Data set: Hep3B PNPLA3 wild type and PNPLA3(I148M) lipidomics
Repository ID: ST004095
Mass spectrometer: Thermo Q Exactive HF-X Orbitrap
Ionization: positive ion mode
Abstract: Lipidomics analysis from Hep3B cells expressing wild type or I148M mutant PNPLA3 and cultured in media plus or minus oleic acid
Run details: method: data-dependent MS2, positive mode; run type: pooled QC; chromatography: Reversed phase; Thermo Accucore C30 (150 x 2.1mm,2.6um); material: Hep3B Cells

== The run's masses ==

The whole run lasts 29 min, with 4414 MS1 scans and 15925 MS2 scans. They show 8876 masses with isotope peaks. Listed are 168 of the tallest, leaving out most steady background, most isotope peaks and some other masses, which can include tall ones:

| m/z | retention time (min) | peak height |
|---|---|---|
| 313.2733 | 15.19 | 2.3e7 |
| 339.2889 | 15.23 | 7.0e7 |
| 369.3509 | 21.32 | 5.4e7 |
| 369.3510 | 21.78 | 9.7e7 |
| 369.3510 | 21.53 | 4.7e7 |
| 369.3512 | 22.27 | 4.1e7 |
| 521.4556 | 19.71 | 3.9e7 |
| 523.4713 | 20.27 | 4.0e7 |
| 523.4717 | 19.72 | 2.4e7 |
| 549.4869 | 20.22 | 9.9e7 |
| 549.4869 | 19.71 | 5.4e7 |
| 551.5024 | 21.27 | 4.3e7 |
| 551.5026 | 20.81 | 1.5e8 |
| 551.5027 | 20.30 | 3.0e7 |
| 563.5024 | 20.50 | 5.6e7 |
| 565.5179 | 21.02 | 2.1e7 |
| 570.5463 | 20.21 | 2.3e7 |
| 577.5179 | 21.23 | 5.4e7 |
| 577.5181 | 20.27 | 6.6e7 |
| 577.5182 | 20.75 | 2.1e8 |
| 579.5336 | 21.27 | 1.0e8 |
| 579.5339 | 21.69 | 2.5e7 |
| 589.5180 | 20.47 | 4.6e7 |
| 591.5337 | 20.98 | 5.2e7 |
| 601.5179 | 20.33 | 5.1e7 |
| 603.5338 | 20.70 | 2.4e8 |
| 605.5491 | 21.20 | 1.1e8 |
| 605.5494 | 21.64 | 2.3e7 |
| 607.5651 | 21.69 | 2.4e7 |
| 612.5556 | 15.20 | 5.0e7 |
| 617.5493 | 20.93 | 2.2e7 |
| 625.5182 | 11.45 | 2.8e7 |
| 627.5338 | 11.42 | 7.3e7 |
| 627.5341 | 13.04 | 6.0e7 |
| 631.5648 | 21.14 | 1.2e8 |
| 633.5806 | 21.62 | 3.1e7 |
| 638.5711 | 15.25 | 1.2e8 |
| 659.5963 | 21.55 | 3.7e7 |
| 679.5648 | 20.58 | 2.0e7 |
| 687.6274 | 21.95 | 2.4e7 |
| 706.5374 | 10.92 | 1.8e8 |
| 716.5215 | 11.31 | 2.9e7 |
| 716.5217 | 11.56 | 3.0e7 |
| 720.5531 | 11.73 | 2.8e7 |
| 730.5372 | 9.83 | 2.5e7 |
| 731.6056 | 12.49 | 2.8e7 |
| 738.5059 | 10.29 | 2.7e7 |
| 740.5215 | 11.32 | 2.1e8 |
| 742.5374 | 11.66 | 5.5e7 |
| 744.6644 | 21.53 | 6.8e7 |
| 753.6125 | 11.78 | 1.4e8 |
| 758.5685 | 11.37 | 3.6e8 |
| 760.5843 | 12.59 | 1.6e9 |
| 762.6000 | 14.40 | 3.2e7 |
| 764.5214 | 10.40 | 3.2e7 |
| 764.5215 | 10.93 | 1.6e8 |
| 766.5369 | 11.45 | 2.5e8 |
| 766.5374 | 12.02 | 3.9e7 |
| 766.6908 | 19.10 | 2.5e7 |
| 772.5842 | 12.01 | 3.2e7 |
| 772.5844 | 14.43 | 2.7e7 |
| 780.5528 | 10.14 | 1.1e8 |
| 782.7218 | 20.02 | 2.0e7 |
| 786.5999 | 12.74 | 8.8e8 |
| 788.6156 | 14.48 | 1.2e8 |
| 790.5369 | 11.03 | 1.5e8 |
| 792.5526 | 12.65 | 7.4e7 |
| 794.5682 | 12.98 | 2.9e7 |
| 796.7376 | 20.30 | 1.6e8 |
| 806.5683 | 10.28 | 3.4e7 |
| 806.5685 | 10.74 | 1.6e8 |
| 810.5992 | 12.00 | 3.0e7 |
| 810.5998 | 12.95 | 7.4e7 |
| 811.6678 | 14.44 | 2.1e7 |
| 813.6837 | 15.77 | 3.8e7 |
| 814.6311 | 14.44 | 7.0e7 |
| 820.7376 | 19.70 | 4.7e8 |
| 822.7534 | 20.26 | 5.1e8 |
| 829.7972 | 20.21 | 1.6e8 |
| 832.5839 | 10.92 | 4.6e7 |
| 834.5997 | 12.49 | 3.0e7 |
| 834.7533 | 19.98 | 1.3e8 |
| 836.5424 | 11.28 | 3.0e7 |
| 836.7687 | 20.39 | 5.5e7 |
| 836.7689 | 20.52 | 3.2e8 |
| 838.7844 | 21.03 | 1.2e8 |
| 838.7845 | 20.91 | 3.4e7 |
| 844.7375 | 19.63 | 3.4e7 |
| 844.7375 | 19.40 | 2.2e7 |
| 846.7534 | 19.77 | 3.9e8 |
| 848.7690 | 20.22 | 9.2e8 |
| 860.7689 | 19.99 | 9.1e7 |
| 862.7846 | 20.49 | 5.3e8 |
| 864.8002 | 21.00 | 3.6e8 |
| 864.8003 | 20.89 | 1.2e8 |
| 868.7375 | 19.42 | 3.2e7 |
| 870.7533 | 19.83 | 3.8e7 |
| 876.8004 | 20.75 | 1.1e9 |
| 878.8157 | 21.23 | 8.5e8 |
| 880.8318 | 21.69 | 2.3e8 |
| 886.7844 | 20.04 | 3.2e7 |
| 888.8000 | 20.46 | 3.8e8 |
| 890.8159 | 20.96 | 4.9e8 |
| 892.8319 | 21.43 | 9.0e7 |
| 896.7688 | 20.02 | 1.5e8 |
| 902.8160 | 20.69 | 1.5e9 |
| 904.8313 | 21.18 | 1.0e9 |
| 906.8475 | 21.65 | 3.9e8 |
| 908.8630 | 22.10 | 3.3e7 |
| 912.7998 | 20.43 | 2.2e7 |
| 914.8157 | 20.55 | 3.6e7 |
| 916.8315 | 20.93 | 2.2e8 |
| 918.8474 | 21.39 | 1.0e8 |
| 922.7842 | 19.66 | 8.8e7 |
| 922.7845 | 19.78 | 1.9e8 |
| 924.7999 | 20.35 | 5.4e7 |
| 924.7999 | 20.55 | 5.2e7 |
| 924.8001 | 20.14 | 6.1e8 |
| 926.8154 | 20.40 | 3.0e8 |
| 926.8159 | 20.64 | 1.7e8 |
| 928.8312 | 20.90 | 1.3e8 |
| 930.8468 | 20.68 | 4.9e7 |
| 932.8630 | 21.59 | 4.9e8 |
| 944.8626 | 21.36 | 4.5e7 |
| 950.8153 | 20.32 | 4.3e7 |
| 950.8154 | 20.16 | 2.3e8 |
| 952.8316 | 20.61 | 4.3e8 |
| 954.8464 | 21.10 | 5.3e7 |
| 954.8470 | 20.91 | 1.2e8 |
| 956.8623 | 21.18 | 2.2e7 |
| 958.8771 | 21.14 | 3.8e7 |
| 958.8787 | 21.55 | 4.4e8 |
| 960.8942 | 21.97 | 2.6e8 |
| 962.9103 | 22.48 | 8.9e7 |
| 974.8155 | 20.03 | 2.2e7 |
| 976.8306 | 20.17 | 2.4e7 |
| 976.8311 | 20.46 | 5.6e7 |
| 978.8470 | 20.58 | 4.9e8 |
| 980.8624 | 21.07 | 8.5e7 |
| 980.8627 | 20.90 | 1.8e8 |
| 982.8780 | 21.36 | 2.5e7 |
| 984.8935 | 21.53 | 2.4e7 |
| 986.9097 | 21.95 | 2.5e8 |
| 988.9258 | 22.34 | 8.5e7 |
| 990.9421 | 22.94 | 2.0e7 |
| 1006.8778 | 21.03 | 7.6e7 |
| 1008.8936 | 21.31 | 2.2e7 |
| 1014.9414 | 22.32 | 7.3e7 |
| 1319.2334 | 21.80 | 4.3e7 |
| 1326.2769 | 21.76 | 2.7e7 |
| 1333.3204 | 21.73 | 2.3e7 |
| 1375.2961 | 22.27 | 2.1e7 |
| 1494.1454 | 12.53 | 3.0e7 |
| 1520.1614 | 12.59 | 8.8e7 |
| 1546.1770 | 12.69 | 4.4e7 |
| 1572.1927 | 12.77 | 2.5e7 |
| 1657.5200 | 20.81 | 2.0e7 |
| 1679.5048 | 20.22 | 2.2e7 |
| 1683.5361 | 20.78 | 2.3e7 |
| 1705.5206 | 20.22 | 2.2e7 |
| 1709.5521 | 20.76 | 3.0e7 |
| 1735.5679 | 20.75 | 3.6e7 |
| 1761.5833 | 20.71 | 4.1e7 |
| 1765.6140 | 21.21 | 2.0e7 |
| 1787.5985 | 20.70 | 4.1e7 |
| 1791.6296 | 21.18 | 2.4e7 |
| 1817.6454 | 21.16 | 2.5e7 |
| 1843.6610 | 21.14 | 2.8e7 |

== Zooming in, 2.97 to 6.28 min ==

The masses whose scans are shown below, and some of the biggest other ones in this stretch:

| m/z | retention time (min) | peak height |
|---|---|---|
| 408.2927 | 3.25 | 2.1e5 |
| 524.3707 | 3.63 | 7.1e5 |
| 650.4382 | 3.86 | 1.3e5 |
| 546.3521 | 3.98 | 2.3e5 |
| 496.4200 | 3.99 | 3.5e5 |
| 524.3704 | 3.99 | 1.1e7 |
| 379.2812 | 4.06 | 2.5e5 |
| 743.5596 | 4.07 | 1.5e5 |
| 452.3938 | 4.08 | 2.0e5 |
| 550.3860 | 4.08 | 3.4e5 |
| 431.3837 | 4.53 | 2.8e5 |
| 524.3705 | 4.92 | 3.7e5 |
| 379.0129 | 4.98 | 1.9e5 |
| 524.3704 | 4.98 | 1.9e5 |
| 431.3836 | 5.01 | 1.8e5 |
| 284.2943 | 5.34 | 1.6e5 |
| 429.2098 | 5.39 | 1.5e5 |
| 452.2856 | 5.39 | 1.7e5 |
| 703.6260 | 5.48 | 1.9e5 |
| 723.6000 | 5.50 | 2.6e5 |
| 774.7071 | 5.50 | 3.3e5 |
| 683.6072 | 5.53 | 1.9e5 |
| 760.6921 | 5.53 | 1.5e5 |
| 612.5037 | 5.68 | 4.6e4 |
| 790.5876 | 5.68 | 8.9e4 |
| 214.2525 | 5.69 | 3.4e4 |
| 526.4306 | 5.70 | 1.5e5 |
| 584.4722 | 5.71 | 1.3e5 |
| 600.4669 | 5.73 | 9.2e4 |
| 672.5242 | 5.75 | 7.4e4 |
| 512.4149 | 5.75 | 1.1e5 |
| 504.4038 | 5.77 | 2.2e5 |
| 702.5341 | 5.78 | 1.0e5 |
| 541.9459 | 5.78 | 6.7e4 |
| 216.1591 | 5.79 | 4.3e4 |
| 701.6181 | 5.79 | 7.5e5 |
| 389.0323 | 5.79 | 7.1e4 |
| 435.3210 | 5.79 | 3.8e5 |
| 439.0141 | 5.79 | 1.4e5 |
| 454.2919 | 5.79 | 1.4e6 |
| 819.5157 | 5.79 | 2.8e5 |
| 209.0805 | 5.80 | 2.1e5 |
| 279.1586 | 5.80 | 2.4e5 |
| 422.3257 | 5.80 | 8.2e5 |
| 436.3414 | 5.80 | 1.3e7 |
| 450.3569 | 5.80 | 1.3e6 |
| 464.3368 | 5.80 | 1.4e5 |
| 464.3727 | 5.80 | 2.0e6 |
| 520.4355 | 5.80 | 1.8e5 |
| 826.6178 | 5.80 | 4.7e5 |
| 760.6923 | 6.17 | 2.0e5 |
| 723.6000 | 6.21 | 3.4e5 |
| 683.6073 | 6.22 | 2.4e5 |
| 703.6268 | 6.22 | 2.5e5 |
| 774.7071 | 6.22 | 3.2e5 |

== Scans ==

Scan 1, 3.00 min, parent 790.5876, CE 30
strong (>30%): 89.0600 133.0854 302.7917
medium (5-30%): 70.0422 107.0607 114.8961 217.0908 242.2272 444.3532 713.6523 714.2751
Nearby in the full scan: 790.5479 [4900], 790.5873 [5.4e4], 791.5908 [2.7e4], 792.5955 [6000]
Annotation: Formula: undetermined. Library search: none.

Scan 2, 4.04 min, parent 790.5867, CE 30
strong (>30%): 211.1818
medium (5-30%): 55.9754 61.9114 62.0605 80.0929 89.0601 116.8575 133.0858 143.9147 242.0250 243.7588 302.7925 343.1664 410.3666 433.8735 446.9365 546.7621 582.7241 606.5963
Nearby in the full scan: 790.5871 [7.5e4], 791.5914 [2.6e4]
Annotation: Formula: undetermined. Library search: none.

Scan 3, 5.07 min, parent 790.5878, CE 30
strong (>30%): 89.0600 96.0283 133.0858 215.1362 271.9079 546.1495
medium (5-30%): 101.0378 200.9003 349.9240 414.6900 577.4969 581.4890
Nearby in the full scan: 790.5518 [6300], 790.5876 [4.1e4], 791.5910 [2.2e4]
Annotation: Formula: undetermined. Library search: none.

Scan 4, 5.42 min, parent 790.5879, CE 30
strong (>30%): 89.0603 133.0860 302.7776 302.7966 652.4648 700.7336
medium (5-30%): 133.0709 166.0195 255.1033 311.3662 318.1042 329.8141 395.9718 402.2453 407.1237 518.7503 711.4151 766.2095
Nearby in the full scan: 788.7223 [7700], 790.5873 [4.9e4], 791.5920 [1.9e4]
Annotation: Formula: undetermined. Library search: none.

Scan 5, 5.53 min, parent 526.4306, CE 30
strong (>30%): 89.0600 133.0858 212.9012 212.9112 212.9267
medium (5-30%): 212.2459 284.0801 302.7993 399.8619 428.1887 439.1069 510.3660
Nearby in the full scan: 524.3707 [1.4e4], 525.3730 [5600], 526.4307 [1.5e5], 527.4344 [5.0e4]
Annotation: Formula: undetermined. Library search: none.

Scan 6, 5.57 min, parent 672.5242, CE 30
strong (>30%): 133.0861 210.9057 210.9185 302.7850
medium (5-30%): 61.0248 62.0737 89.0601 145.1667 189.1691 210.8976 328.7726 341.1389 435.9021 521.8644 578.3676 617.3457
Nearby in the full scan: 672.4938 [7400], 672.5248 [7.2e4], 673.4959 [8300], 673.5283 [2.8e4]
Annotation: Formula: undetermined. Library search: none.

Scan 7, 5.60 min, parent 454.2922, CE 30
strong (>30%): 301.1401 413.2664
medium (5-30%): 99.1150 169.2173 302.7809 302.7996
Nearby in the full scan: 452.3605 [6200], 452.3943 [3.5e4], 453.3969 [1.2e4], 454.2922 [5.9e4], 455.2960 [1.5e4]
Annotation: Tentative composition C21H45NO7P+.
Assigned peaks:
413.2664 C19H42O7P+ (loss of C2H3N)

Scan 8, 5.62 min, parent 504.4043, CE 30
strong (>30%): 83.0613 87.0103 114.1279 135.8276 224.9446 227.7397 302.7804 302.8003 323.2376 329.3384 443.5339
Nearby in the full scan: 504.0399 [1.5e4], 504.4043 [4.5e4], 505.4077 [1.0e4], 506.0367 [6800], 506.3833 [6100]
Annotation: Tentative composition C31H54NO4+. This scan alone may not settle the call. Much of the strong signal is not assigned to this ion.

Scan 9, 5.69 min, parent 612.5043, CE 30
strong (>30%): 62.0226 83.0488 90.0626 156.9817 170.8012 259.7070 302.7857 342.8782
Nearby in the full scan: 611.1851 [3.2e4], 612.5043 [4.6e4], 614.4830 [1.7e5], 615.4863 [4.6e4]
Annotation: Likely inorganic or metal-containing ion.

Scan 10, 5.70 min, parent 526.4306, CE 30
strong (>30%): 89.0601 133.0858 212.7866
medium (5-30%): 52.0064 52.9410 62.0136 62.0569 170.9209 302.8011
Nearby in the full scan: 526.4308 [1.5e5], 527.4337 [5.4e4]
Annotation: Formula: undetermined. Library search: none.

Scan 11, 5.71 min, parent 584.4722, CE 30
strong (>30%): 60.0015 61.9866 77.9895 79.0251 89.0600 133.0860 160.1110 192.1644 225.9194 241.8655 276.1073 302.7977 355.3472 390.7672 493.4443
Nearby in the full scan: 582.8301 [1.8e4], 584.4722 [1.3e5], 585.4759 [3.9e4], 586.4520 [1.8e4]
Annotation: Ion C30H66NO9+, likely [M+NH4]+ of C30H62O9; structure open.

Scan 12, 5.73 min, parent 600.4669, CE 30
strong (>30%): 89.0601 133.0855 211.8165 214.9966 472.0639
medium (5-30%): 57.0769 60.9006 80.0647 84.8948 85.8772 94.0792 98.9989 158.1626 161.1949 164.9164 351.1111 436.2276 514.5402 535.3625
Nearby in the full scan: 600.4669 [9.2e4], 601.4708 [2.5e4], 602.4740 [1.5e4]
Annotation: Composition C30H66NO10+; not identified further. Much of the strong signal is not assigned to this ion.

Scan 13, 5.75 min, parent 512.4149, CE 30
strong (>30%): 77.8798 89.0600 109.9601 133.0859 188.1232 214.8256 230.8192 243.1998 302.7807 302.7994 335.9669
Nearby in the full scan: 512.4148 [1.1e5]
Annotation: Tentative composition C26H58NO8+. Much of the strong signal is not assigned to this ion.

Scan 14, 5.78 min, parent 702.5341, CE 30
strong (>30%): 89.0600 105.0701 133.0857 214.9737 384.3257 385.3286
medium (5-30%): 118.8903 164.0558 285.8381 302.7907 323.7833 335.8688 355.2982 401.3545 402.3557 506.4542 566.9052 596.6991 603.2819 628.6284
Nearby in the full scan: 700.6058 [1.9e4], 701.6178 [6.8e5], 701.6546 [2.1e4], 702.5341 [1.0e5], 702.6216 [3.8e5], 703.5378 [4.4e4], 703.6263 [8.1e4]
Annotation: Formula: undetermined. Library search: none. The spectrum may be mixed.

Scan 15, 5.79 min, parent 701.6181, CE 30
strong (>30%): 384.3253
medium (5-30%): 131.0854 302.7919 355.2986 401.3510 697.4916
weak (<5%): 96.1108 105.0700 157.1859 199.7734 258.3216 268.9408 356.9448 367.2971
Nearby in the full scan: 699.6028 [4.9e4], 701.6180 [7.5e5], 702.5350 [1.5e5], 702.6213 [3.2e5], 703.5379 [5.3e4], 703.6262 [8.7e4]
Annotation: Tentative composition C44H81N2O4+.
Assigned peaks:
367.2971 C21H39N2O3+
131.0854 C10H11+
Ranked candidates for C44H80N2O4 [M+H]+:
CCCCCCC(O)CCCCCCCCCCC(=O)NCc1cccc(CNC(=O)CCCCCCCCCCC(O)CCCCCC)c1, p=0.31
not listed, p=0.69

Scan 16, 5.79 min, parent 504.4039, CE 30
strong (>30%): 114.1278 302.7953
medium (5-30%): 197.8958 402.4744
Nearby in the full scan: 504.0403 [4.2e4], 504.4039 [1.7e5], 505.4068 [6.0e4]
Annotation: Tentative composition C31H54NO4+.
Assigned peaks:
114.1278 C7H16N+

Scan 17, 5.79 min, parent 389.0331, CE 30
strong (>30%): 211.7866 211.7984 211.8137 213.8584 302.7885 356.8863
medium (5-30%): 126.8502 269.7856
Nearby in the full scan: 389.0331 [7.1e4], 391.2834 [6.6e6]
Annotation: Likely inorganic or metal-containing ion.

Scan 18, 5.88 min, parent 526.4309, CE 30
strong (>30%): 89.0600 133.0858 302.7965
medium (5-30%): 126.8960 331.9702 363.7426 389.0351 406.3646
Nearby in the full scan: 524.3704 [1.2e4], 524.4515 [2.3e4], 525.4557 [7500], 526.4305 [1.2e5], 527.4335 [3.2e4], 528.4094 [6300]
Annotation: Formula: undetermined. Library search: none.

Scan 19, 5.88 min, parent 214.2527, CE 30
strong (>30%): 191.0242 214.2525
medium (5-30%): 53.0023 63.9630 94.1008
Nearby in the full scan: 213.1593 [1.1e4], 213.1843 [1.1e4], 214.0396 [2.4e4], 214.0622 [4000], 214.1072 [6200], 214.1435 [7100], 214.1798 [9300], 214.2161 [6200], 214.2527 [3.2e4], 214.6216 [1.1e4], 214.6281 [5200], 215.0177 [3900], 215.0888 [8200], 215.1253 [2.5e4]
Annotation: Tentative composition C14H32N+. The spectrum may be mixed.

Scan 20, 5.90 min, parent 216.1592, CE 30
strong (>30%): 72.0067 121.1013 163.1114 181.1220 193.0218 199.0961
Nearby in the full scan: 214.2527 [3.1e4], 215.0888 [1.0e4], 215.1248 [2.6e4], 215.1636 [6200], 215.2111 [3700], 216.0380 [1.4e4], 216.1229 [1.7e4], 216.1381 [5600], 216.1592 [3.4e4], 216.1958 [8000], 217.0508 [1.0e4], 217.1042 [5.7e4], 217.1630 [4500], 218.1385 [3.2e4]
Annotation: Tentative composition C11H22NO3+. This spectrum alone may not be enough to confirm it. The spectrum may be mixed.

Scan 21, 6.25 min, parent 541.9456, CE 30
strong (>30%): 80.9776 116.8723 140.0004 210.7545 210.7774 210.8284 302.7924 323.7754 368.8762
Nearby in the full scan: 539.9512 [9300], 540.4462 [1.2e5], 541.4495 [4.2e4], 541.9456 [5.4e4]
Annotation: Likely inorganic or metal-containing ion.

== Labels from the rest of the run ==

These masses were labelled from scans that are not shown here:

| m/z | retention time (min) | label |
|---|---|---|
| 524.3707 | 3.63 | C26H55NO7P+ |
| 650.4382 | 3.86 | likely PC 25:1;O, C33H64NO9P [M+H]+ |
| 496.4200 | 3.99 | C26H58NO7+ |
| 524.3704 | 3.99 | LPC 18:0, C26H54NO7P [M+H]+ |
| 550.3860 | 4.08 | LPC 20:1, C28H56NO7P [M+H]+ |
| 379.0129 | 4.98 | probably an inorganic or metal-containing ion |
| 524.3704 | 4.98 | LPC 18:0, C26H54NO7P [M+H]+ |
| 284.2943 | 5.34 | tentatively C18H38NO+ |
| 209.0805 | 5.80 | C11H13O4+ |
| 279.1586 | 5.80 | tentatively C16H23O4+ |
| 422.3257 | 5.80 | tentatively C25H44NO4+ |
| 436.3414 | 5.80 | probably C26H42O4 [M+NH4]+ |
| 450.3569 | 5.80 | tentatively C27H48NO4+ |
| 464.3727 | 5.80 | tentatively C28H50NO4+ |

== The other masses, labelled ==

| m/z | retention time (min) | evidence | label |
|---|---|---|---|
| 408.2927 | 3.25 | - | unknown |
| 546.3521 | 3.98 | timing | probably [M+Na]+ of the molecule that gives 524.3704 (LPC 18:0) |
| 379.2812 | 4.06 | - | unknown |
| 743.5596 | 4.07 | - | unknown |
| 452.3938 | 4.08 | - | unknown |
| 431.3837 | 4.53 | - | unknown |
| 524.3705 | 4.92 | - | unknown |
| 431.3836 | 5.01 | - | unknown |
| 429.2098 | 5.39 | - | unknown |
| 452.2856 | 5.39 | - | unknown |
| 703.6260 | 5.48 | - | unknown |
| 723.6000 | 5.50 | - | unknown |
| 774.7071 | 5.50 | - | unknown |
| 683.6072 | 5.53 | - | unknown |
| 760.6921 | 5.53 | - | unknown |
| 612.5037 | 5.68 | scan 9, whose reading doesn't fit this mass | unknown |
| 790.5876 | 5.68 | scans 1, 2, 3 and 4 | unknown |
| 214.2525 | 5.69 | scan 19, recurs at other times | tentatively C14H32N+ (the spectrum may be mixed) (perhaps background, or a peak's tail) |
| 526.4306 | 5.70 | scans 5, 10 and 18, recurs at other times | unknown (perhaps background, or a peak's tail) |
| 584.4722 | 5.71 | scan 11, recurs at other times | probably C30H62O9 [M+NH4]+ (perhaps background, or a peak's tail) |
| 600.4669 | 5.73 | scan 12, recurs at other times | probably C30H66NO10+ (the spectrum may be mixed) (perhaps background, or a peak's tail) |
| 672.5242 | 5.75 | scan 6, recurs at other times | unknown (perhaps background, or a peak's tail) |
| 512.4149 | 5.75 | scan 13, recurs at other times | tentatively C26H58NO8+ (the spectrum may be mixed) (perhaps background, or a peak's tail) |
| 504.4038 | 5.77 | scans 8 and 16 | tentatively C31H54NO4+ (the spectrum may be mixed) |
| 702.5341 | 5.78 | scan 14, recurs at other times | unknown (perhaps background, or a peak's tail) |
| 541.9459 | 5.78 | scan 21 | probably an inorganic or metal-containing ion |
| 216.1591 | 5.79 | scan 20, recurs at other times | tentatively C11H22NO3+ (the spectrum may be mixed) (perhaps background, or a peak's tail) |
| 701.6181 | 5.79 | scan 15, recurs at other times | tentatively C44H81N2O4+ (perhaps background, or a peak's tail) |
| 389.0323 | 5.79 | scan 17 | probably an inorganic or metal-containing ion |
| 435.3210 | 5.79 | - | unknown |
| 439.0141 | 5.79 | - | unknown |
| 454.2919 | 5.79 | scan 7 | tentatively C21H45NO7P+ |
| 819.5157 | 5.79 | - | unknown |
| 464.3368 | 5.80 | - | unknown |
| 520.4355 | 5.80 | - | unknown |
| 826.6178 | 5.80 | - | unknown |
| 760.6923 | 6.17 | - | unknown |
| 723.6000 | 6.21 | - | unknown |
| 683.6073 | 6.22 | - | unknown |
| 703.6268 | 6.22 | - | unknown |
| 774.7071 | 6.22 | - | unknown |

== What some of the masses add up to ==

- At 3.99 min, 2 masses probably come from one molecule, LPC 18:0 (C26H54NO7P): 524.3704 [M+H]+ and 546.3521 [M+Na]+.